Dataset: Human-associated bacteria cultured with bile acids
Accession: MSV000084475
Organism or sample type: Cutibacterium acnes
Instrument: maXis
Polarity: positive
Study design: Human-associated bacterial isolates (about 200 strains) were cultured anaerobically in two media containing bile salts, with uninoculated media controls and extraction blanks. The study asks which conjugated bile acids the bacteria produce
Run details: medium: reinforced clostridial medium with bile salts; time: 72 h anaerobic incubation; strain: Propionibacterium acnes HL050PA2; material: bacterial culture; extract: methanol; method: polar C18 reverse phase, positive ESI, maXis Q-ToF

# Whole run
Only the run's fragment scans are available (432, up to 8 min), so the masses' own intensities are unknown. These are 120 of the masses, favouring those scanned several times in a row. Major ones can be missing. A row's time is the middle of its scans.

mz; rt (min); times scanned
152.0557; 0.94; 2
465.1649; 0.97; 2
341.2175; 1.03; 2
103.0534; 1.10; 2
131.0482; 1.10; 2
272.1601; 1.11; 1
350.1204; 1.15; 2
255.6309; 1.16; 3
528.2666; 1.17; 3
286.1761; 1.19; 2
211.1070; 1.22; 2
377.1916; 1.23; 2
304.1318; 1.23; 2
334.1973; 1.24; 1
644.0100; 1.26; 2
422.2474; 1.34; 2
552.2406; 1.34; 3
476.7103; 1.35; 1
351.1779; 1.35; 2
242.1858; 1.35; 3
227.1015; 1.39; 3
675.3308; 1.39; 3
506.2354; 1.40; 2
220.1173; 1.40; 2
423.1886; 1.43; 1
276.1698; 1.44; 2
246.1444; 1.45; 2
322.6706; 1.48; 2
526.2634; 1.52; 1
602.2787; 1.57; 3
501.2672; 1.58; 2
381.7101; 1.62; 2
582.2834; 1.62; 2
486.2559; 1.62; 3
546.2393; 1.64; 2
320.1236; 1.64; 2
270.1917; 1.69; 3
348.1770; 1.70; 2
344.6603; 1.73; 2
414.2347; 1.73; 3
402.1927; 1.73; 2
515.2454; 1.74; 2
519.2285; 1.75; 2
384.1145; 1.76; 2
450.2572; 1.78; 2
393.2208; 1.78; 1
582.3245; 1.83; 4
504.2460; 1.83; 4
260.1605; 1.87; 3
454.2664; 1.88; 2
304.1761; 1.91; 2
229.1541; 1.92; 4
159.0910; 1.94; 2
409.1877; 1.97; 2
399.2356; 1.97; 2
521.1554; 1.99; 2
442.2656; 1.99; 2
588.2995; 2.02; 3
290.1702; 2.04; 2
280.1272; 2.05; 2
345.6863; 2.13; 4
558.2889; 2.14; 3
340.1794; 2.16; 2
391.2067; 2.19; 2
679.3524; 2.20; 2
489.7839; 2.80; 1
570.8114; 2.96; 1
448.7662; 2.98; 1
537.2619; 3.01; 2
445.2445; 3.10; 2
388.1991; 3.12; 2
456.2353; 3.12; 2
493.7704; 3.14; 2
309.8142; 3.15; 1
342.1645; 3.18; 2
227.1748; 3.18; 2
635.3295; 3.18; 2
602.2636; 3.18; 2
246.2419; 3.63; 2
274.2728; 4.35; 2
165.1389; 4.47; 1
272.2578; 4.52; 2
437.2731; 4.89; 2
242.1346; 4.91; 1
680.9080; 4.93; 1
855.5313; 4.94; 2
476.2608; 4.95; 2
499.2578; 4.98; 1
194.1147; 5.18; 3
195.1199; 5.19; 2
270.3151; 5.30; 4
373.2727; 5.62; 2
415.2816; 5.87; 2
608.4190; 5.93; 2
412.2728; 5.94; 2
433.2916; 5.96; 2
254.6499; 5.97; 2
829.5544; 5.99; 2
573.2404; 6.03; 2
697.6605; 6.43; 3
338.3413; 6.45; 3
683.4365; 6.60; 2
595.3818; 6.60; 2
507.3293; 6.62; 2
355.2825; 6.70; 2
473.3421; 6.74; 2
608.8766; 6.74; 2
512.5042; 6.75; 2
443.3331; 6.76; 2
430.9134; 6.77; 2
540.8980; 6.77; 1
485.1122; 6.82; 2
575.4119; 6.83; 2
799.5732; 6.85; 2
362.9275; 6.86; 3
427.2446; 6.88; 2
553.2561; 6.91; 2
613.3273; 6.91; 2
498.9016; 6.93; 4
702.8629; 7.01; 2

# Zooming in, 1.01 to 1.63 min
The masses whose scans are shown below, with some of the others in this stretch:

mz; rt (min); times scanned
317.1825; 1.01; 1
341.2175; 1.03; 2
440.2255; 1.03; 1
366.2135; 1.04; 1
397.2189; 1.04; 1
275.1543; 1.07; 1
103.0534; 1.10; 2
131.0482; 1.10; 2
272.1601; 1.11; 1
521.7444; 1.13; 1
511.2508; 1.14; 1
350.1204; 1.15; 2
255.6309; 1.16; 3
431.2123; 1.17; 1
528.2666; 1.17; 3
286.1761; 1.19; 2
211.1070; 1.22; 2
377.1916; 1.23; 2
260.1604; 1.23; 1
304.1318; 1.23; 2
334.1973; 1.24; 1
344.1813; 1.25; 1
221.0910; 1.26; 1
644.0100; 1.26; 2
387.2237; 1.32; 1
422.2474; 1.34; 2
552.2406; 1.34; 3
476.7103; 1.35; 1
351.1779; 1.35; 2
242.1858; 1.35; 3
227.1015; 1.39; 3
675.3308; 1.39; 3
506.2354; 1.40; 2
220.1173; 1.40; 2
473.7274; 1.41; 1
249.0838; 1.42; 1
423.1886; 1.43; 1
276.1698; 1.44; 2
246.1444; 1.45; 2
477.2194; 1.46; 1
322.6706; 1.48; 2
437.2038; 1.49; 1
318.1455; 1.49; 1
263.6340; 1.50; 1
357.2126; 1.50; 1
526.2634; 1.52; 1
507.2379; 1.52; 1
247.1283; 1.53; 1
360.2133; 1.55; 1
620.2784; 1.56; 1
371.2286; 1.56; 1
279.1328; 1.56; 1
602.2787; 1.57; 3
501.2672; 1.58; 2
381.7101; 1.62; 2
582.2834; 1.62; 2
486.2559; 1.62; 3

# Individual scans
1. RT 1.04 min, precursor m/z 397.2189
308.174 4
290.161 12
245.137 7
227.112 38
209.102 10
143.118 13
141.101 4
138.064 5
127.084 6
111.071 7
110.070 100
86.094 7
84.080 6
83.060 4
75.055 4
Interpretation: Likely formula C17H28N6O5 ([M+H]+, ion C17H29N6O5+). (p = 0.95). Class: Polypeptides.
Possible structures for C17H28N6O5 [M+H]+ (probability): CC(C)CC(NC(=O)CN)C(=O)NC(Cc1cnc[nH]1)C(=O)NC(C)C(=O)O (in silico), p=0.12; CCC(C)C(NC(=O)CN)C(=O)NC(Cc1cnc[nH]1)C(=O)NC(C)C(=O)O (in silico), p=0.10; something else, p=0.78
Peak formulas, by exact mass: m/z 75.055 C2H7N2O+; m/z 83.060 C4H7N2+; m/z 84.080 C5H10N+; m/z 110.070 C5H8N3+; m/z 143.118 C7H15N2O+; m/z 209.102 C9H13N4O2+; m/z 290.161 C14H20N5O2+

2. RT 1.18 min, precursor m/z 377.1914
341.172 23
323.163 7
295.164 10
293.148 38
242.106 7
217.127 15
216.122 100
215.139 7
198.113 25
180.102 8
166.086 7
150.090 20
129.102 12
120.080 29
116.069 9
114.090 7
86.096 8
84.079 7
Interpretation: Likely formula C16H28N2O8 ([M+H]+, ion C16H29N2O8+). (p = 0.95). Class: Carboxylic acids and derivatives.
Possible structures for C16H28N2O8 [M+H]+ (probability): CC(C)C(NCC(=O)C(O)C(O)C(O)CO)C(=O)N1CCCC1C(=O)O (in silico), p=0.14; something else, p=0.86
Peak formulas, by exact mass: m/z 86.096 C5H12N+; m/z 120.080 C8H10N+; m/z 129.102 C6H13N2O+; m/z 166.086 C9H12NO2+; m/z 180.102 C10H14NO2+; m/z 198.113 C10H16NO3+; m/z 215.139 C10H19N2O3+; m/z 216.122 C10H18NO4+; m/z 293.148 C15H21N2O4+; m/z 295.164 C15H23N2O4+; m/z 341.172 C16H25N2O6+ loss of 2 H2O

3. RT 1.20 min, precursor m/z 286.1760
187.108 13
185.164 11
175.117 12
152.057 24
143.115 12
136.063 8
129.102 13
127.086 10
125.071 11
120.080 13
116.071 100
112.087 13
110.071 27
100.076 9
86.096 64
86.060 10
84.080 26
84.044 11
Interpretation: Likely formula C13H23N3O4 ([M+H]+, ion C13H24N3O4+). (p = 0.96).
Possible structures for C13H23N3O4 [M+H]+ (probability): CC(C)CC(N)C(=O)NCC(=O)N1CCCC1C(=O)O, p=0.08; Gly-Leu-Pro, CC(C)CC(NC(=O)CN)C(=O)N1CCCC1C(=O)O, p=0.04; something else, p=0.88
Peak formulas, by exact mass: m/z 84.044 C4H6NO+; m/z 84.080 C5H10N+; m/z 86.060 C4H8NO+; m/z 86.096 C5H12N+; m/z 100.076 C5H10NO+; m/z 110.071 C5H8N3+; m/z 112.087 C5H10N3+; m/z 116.071 C5H10NO2+; m/z 120.080 C8H10N+; m/z 125.071 C6H9N2O+; m/z 127.086 C6H11N2O+; m/z 129.102 C6H13N2O+; m/z 152.057 C7H8N2O2+•; m/z 185.164 C10H21N2O+; m/z 187.108 C8H15N2O3+ loss of C5H9NO

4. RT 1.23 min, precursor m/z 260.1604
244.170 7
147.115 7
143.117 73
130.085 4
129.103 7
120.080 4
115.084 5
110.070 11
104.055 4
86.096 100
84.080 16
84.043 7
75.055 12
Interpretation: Likely formula C11H21N3O4 ([M+H]+, ion C11H22N3O4+). (p = 0.95). Class: Carboxylic acids and derivatives.
Possible structures for C11H21N3O4 [M+H]+ (probability): Gly-Ile-Ala, CCC(C)C(NC(=O)CN)C(=O)NC(C)C(=O)O, p=0.09; Gly-Ala-Ile, CCC(C)C(NC(=O)C(C)NC(=O)CN)C(=O)O, p=0.06; Ala-Gly-Ile, CCC(C)C(NC(=O)CNC(=O)C(C)N)C(=O)O, p=0.04; Gly-Leu-Ala, CC(C)CC(NC(=O)CN)C(=O)NC(C)C(=O)O, p=0.03; something else, p=0.78
Peak formulas, by exact mass: m/z 75.055 C2H7N2O+; m/z 84.080 C5H10N+; m/z 86.096 C5H12N+; m/z 130.085 C6H12NO2+; m/z 143.117 C7H15N2O+

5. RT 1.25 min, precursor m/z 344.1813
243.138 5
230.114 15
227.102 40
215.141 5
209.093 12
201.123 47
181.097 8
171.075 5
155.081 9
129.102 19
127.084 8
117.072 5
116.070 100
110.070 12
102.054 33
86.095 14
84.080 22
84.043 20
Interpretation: Likely formula C15H25N3O6 ([M+H]+, ion C15H26N3O6+). (p = 0.97). Class: Carboxylic acids and derivatives.
Possible structures for C15H25N3O6 [M+H]+ (probability): Glu-Val-Pro, CC(C)C(NC(=O)C(N)CCC(=O)O)C(=O)N1CCCC1C(=O)O, p=0.47; Val-Glu-Pro, CC(C)C(N)C(=O)NC(CCC(=O)O)C(=O)N1CCCC1C(=O)O, p=0.03; something else, p=0.50
Peak formulas, by exact mass: m/z 84.043 C4H6NO+; m/z 84.080 C5H10N+; m/z 102.054 C4H8NO2+; m/z 116.070 C5H10NO2+; m/z 129.102 C6H13N2O+; m/z 155.081 C7H11N2O2+; m/z 171.075 C7H11N2O3+; m/z 181.097 C9H13N2O2+; m/z 201.123 C9H17N2O3+; m/z 227.102 C10H15N2O4+; m/z 230.114 C9H16N3O4+

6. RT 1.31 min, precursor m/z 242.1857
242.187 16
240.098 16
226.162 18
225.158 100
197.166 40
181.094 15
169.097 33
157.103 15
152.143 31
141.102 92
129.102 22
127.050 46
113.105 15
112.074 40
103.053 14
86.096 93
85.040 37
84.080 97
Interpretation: Best ion formula, uncertain: C12H24N3O2+. (p = 0.82).
Possible structures for C12H25N3O3 [M+H-H2O]+ (probability): H-Lys-Leu-OH, CC(C)CC(NC(=O)C(N)CCCCN)C(=O)O, p=0.23; something else, p=0.77
Peak formulas, by exact mass: m/z 84.080 C5H10N+; m/z 85.040 C3H5N2O+; m/z 86.096 C5H12N+; m/z 127.050 C5H7N2O2+; m/z 129.102 C6H13N2O+; m/z 141.102 C7H13N2O+; m/z 152.143 C10H18N+ loss of C2H6N2O2; m/z 169.097 C8H13N2O2+ loss of C4H11N; m/z 197.166 C11H21N2O+ loss of CH3NO; m/z 225.158 C12H21N2O2+ loss of NH3; m/z 242.187 precursor

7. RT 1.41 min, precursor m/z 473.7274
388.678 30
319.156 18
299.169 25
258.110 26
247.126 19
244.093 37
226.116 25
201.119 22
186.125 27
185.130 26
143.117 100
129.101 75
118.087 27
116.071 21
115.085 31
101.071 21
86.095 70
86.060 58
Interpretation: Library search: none. No confident formula. Small ions: 118.087 C5H12NO2+, 116.071 C5H10NO2+, 101.071 C4H9N2O+, 86.060 C4H8NO+.

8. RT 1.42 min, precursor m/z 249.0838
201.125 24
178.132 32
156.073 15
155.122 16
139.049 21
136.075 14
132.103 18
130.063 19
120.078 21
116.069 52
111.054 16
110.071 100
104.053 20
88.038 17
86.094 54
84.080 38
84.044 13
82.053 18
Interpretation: Best ion formula, uncertain: C10H14N2NaO4+. A better scan would help confirm this.

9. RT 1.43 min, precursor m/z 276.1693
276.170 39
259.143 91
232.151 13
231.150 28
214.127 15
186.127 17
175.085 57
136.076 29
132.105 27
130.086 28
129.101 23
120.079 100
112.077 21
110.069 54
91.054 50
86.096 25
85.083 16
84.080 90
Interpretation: Best ion formula, uncertain: C15H22N3O2+. A better scan would help confirm this.

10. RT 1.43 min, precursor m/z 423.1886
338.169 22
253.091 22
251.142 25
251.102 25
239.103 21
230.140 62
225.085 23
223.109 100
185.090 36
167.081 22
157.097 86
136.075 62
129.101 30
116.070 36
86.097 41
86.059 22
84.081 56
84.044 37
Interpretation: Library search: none. No confident formula. Small ions: 116.070 C5H10NO2+, 86.097 C5H12N+, 86.059 C4H8NO+, 84.081 C5H10N+, 84.044 C4H6NO+.

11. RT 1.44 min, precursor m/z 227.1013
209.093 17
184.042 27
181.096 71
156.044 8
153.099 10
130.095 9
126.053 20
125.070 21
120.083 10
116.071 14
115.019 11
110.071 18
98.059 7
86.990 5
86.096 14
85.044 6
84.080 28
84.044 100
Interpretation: Best ion formula, uncertain: C10H15N2O4+. A better scan would help confirm this. (p = 0.85).
Peak formulas, by exact mass: m/z 84.044 C4H6NO+; m/z 84.080 C5H10N+; m/z 86.096 C5H12N+; m/z 116.071 C5H10NO2+; m/z 156.044 C10H6NO+; m/z 181.096 C9H13N2O2+ loss of CH2O2; m/z 209.093 C10H13N2O3+ loss of H2O

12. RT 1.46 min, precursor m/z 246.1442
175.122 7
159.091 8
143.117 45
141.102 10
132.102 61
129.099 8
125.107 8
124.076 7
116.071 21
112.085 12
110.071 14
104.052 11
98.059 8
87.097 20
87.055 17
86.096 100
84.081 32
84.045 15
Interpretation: Likely formula C10H19N3O4 ([M+H]+, ion C10H20N3O4+). (p = 0.96).
Possible structures for C10H19N3O4 [M+H]+ (probability): Gly-Gly-Ile, CCC(C)C(NC(=O)CNC(=O)CN)C(=O)O, p=0.34; Gly-Gly-Leu, CC(C)CC(NC(=O)CNC(=O)CN)C(=O)O, p=0.22; something else, p=0.44
Peak formulas, by exact mass: m/z 84.045 C4H6NO+; m/z 84.081 C5H10N+; m/z 86.096 C5H12N+; m/z 87.055 C3H7N2O+; m/z 98.059 C5H8NO+; m/z 110.071 C5H8N3+; m/z 116.071 C5H10NO2+; m/z 124.076 C7H10NO+; m/z 125.107 C7H13N2+; m/z 132.102 C6H14NO2+; m/z 141.102 C7H13N2O+

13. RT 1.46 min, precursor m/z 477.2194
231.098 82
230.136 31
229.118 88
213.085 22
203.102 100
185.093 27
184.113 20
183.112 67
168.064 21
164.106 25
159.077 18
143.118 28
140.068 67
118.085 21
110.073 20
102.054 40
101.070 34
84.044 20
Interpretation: Likely magnesium adduct ion: MgC15H39N3O10S+. (p = 0.54)

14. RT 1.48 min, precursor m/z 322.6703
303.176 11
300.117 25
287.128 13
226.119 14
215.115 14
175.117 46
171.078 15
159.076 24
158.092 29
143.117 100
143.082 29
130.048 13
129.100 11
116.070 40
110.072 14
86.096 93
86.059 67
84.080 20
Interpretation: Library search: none. No confident formula. Small ions: 116.070 C5H10NO2+, 86.096 C5H12N+, 86.059 C4H8NO+, 84.080 C5H10N+.

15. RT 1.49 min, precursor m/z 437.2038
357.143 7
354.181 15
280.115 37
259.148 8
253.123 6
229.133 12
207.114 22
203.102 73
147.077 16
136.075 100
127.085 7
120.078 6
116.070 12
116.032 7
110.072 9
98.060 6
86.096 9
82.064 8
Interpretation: Likely formula C20H28N4O7 ([M+H]+, ion C20H29N4O7+). (p = 0.95). Class: Polypeptides.
Peak formulas, by exact mass: m/z 82.064 C5H8N+; m/z 86.096 C5H12N+; m/z 98.060 C5H8NO+; m/z 110.072 C5H8N3+; m/z 116.070 C5H10NO2+; m/z 136.075 C8H10NO+; m/z 147.077 C5H11N2O3+; m/z 203.102 C8H15N2O4+; m/z 207.114 C11H15N2O2+; m/z 229.133 C14H17N2O+; m/z 253.123 C17H17O2+; m/z 280.115 C9H18N3O7+; m/z 357.143 C19H21N2O5+

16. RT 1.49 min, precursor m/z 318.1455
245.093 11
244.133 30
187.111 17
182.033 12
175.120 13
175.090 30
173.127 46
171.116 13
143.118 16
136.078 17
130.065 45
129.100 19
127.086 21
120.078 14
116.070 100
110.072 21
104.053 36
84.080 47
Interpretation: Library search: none. No confident formula. Small ions: 130.065 C9H8N+, 116.070 C5H10NO2+, 84.080 C5H10N+.

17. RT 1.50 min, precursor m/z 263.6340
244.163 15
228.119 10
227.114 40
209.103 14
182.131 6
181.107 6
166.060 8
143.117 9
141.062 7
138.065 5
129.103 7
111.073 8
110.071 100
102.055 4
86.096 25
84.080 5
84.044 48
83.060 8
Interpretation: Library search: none. No confident formula.

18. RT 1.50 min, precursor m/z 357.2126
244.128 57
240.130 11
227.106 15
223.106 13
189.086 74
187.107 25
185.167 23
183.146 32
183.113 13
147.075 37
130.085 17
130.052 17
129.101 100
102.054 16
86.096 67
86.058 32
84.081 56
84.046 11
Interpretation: Likely formula C16H28N4O5 ([M+H]+, ion C16H29N4O5+). (p = 0.94).
Possible structures for C16H28N4O5 [M+H]+ (probability): Leu-Pro-Gln, CC(C)CC(N)C(=O)N1CCCC1C(=O)NC(CCC(N)=O)C(=O)O, p=0.18; Ile-Pro-Gln, CCC(C)C(N)C(=O)N1CCCC1C(=O)NC(CCC(N)=O)C(=O)O, p=0.15; something else, p=0.67
Peak formulas, by exact mass: m/z 84.081 C5H10N+; m/z 86.096 C5H12N+; m/z 129.101 C6H13N2O+; m/z 130.052 C8H6N2+•; m/z 183.113 C9H15N2O2+; m/z 187.107 C8H15N2O3+; m/z 189.086 C7H13N2O4+; m/z 244.128 C10H18N3O4+

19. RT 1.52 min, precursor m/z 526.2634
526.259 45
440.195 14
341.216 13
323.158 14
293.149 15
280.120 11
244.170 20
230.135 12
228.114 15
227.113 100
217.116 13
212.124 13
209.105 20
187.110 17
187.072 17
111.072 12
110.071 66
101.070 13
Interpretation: Likely formula C22H35N7O8 ([M+H]+, ion C22H36N7O8+). A better scan would help confirm this. (p = 0.81).
Possible structures for C22H35N7O8 [M+H]+ (probability): CCC(C)C(NC(=O)CNC(=O)C(N)CCC(=O)O)C(=O)NC(Cc1cnc[nH]1)C(=O)NC(C)C(=O)O (in silico), p=0.10; CC(C)CC(NC(=O)CNC(=O)C(N)CCC(=O)O)C(=O)NC(Cc1cnc[nH]1)C(=O)NC(C)C(=O)O, p=0.06; something else, p=0.84
Peak formulas, by exact mass: m/z 101.070 C4H9N2O+; m/z 110.071 C5H8N3+; m/z 187.110 C11H13N3+•; m/z 209.105 C11H15NO3+•; m/z 228.114 C13H14N3O+; m/z 230.135 C7H16N7O2+; m/z 244.170 C16H22NO+; m/z 280.120 C15H14N5O+; m/z 293.149 C15H21N2O4+; m/z 526.259 precursor

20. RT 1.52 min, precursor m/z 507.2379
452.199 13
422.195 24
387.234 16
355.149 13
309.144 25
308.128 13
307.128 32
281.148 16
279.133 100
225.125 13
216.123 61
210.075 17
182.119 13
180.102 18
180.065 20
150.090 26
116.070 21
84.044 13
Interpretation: Best ion formula, uncertain: C21H36N3O11+. What was isolated is the M+1 isotope of that ion. (p = 0.65)

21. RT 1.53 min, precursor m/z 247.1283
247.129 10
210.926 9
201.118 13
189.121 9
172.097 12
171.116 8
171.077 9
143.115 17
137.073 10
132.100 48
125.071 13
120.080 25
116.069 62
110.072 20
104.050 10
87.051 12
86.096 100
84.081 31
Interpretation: Best ion formula, uncertain: C10H19N2O5+. (p = 0.85). Class: Carboxylic acids and derivatives.
Peak formulas, by exact mass: m/z 84.081 C5H10N+; m/z 86.096 C5H12N+; m/z 104.050 C7H6N+; m/z 120.080 C8H10N+; m/z 125.071 C6H9N2O+; m/z 171.077 C7H11N2O3+ loss of C3H8O2; m/z 172.097 C8H14NO3+ loss of C2H5NO2; m/z 247.129 precursor

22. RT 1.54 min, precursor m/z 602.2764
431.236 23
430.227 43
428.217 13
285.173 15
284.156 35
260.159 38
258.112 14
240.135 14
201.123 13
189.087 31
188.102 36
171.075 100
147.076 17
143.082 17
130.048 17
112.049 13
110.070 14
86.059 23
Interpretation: Likely formula C24H39N7O11 ([M+H]+, ion C24H40N7O11+). A better scan would help confirm this. (p = 0.83).
Peak formulas, by exact mass: m/z 143.082 C6H11N2O2+; m/z 147.076 C5H11N2O3+; m/z 171.075 C5H9N5O2+•; m/z 189.087 C7H13N2O4+; m/z 201.123 C9H17N2O3+; m/z 240.135 C11H18N3O3+; m/z 258.112 C15H16NO3+; m/z 284.156 C8H22N5O6+; m/z 431.236 C15H35N4O10+

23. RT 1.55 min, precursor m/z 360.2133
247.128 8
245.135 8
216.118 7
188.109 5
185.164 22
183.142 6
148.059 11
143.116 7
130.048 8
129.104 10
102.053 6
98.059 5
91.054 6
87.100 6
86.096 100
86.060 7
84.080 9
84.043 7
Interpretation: Likely formula C16H29N3O6 ([M+H]+, ion C16H30N3O6+). A better scan would help confirm this. (p = 0.73).
Possible structures for C16H29N3O6 [M+H]+ (probability): Leu-Val-Glu, CC(C)CC(N)C(=O)NC(C(=O)NC(CCC(=O)O)C(=O)O)C(C)C, p=0.18; Ile-Val-Glu, CCC(C)C(N)C(=O)NC(C(=O)NC(CCC(=O)O)C(=O)O)C(C)C, p=0.10; Val-Ile-Glu, CCC(C)C(NC(=O)C(N)C(C)C)C(=O)NC(CCC(=O)O)C(=O)O, p=0.04; Val-Leu-Glu, CC(C)CC(NC(=O)C(N)C(C)C)C(=O)NC(CCC(=O)O)C(=O)O, p=0.04; something else, p=0.64
Peak formulas, by exact mass: m/z 86.060 C4H8NO+; m/z 86.096 C5H12N+; m/z 91.054 C7H7+; m/z 98.059 C5H8NO+; m/z 185.164 C10H21N2O+; m/z 247.128 C10H19N2O5+

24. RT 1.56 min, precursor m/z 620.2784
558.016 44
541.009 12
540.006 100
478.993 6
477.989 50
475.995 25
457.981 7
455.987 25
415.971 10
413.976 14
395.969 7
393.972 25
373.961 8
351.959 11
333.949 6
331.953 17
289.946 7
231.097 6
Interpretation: Ion formula C25H42N5O13+; adduct and structure open. A better scan would help confirm this. Some main peaks are unassigned, so the spectrum may be mixed.

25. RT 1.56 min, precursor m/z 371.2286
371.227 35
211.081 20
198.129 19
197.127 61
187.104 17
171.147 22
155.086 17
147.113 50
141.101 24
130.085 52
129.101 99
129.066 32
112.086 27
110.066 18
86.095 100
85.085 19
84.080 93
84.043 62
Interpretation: Ion formula C17H31N4O5+; adduct and structure open. A better scan would help confirm this.

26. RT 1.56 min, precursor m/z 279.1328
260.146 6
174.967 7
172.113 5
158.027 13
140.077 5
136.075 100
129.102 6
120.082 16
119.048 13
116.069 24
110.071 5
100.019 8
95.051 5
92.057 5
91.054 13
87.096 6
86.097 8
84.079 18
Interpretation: Likely formula C14H18N2O4 ([M+H]+, ion C14H19N2O4+). (p = 0.84). Class: Carboxylic acids and derivatives. A better scan would help confirm this.
Peak formulas, by exact mass: m/z 86.097 C5H12N+; m/z 91.054 C7H7+; m/z 119.048 C8H7O+; m/z 120.082 C8H10N+; m/z 129.102 C6H13N2O+; m/z 136.075 C8H10NO+; m/z 172.113 C12H14N+

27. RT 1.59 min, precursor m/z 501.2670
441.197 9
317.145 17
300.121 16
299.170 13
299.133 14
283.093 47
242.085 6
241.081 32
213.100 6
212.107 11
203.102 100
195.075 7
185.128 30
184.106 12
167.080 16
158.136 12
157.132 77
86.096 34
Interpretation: Likely formula C21H36N6O8 ([M+H]+, ion C21H37N6O8+). (p = 0.96). Class: Polypeptides.
Peak formulas, by exact mass: m/z 86.096 C5H12N+; m/z 184.106 C6H12N6O+•; m/z 185.128 C9H17N2O2+; m/z 203.102 C8H15N2O4+; m/z 212.107 C14H14NO+; m/z 241.081 C10H13N2O5+; m/z 283.093 C12H15N2O6+; m/z 300.121 C14H20O7+•; m/z 317.145 C12H21N4O6+; m/z 441.197 C19H29N4O8+ loss of C2H8N2

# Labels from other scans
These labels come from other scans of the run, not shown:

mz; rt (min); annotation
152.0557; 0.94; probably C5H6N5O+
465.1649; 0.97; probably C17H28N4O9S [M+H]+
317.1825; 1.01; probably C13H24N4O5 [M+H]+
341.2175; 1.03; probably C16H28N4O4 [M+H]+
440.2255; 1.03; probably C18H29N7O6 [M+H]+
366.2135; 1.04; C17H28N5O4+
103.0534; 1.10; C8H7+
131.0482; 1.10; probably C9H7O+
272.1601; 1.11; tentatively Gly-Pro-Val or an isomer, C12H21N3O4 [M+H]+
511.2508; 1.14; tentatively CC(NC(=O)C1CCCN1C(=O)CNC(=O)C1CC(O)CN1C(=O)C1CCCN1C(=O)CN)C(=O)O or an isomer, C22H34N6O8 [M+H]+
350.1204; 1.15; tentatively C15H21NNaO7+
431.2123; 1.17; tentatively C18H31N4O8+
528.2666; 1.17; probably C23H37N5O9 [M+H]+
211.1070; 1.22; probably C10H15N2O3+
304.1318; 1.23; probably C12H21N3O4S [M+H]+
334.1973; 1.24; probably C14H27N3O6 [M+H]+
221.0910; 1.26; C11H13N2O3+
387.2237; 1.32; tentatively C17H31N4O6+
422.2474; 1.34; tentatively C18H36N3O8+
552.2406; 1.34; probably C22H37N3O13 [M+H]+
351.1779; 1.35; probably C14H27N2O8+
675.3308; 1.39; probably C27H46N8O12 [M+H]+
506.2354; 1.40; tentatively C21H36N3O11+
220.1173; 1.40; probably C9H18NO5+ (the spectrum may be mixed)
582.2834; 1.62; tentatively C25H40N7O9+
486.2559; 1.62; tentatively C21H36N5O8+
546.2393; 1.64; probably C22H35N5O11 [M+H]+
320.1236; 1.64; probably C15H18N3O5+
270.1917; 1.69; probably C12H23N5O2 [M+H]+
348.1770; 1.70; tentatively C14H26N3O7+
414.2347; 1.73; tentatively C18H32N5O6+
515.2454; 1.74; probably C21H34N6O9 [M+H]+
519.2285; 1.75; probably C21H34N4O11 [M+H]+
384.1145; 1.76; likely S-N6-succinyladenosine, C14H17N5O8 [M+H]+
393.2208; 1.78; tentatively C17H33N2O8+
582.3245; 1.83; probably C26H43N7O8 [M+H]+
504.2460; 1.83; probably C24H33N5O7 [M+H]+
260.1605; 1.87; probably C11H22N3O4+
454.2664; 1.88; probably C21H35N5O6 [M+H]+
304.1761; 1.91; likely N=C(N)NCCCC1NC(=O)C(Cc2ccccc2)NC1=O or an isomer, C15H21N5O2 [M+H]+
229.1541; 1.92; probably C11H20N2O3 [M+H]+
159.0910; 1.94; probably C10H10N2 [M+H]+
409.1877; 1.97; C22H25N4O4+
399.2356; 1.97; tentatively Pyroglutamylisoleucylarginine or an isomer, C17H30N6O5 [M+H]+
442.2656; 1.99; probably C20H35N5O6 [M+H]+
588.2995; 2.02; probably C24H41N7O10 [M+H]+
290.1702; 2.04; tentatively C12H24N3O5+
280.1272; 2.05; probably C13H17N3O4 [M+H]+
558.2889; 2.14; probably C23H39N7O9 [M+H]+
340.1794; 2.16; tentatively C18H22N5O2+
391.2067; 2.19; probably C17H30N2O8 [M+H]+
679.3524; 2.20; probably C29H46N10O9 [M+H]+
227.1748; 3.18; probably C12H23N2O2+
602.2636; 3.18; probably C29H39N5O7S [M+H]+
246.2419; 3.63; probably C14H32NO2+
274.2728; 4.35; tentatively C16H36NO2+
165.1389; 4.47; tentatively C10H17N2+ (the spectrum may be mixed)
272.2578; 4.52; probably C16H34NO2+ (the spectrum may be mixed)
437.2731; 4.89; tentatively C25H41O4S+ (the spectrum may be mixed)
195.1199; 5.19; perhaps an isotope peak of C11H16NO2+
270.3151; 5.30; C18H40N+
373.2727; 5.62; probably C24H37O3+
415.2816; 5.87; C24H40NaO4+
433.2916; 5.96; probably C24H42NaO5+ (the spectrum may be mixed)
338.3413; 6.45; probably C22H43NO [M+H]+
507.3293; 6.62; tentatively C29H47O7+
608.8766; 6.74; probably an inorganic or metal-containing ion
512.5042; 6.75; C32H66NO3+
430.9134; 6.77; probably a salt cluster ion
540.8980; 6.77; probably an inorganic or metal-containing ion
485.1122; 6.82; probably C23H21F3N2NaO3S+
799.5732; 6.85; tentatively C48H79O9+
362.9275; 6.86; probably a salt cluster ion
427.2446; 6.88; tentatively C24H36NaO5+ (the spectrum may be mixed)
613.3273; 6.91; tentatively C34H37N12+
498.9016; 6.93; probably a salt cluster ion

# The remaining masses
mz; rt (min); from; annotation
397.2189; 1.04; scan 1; probably C17H28N6O5 [M+H]+
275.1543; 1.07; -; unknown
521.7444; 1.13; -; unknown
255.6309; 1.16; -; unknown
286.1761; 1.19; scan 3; probably C13H23N3O4 [M+H]+
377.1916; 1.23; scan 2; probably C16H28N2O8 [M+H]+
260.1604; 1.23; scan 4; probably C11H21N3O4 [M+H]+
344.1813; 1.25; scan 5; probably C15H25N3O6 [M+H]+
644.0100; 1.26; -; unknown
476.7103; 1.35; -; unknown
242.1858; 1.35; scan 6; tentatively C12H24N3O2+
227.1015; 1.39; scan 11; tentatively C10H15N2O4+
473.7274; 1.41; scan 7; unknown
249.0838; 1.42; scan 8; tentatively C10H14N2NaO4+
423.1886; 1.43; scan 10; unknown
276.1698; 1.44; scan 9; tentatively C15H22N3O2+
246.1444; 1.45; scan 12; probably C10H19N3O4 [M+H]+
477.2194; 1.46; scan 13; probably a magnesium adduct ion
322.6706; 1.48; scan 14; unknown
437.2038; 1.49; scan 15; probably C20H28N4O7 [M+H]+
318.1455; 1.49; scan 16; unknown
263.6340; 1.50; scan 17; unknown
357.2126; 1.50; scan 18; probably C16H28N4O5 [M+H]+
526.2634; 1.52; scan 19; probably C22H35N7O8 [M+H]+
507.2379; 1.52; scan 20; perhaps an isotope peak of C21H36N3O11+
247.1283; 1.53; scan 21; tentatively C10H19N2O5+
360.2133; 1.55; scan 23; probably C16H29N3O6 [M+H]+
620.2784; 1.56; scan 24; probably C25H42N5O13+ (the spectrum may be mixed)
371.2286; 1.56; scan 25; probably C17H31N4O5+
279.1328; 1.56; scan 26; probably C14H18N2O4 [M+H]+
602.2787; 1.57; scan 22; probably C24H39N7O11 [M+H]+
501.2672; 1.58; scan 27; probably C21H36N6O8 [M+H]+
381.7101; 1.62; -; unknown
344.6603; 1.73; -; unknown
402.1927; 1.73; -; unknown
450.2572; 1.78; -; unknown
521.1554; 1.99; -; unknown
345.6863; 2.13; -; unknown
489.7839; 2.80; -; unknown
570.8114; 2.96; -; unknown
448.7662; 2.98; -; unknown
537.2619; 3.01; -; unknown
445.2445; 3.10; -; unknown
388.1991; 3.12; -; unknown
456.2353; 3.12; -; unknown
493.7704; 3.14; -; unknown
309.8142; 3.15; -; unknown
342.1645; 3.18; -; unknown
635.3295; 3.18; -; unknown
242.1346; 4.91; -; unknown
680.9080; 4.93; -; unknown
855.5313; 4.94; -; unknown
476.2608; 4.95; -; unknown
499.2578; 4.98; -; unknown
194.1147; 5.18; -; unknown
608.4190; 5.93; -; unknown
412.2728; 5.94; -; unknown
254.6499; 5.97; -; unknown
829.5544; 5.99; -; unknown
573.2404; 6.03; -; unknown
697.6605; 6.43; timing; probably [2M+Na]+ of the molecule that gives 338.3413 (C22H43NO)
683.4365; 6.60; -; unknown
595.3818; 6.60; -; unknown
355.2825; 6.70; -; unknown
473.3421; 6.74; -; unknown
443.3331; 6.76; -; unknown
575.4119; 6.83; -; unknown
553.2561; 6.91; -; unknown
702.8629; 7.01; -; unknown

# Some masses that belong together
- At 6.45 min, 2 masses probably come from one molecule, C22H43NO: 338.3413 [M+H]+ and 697.6605 [2M+Na]+.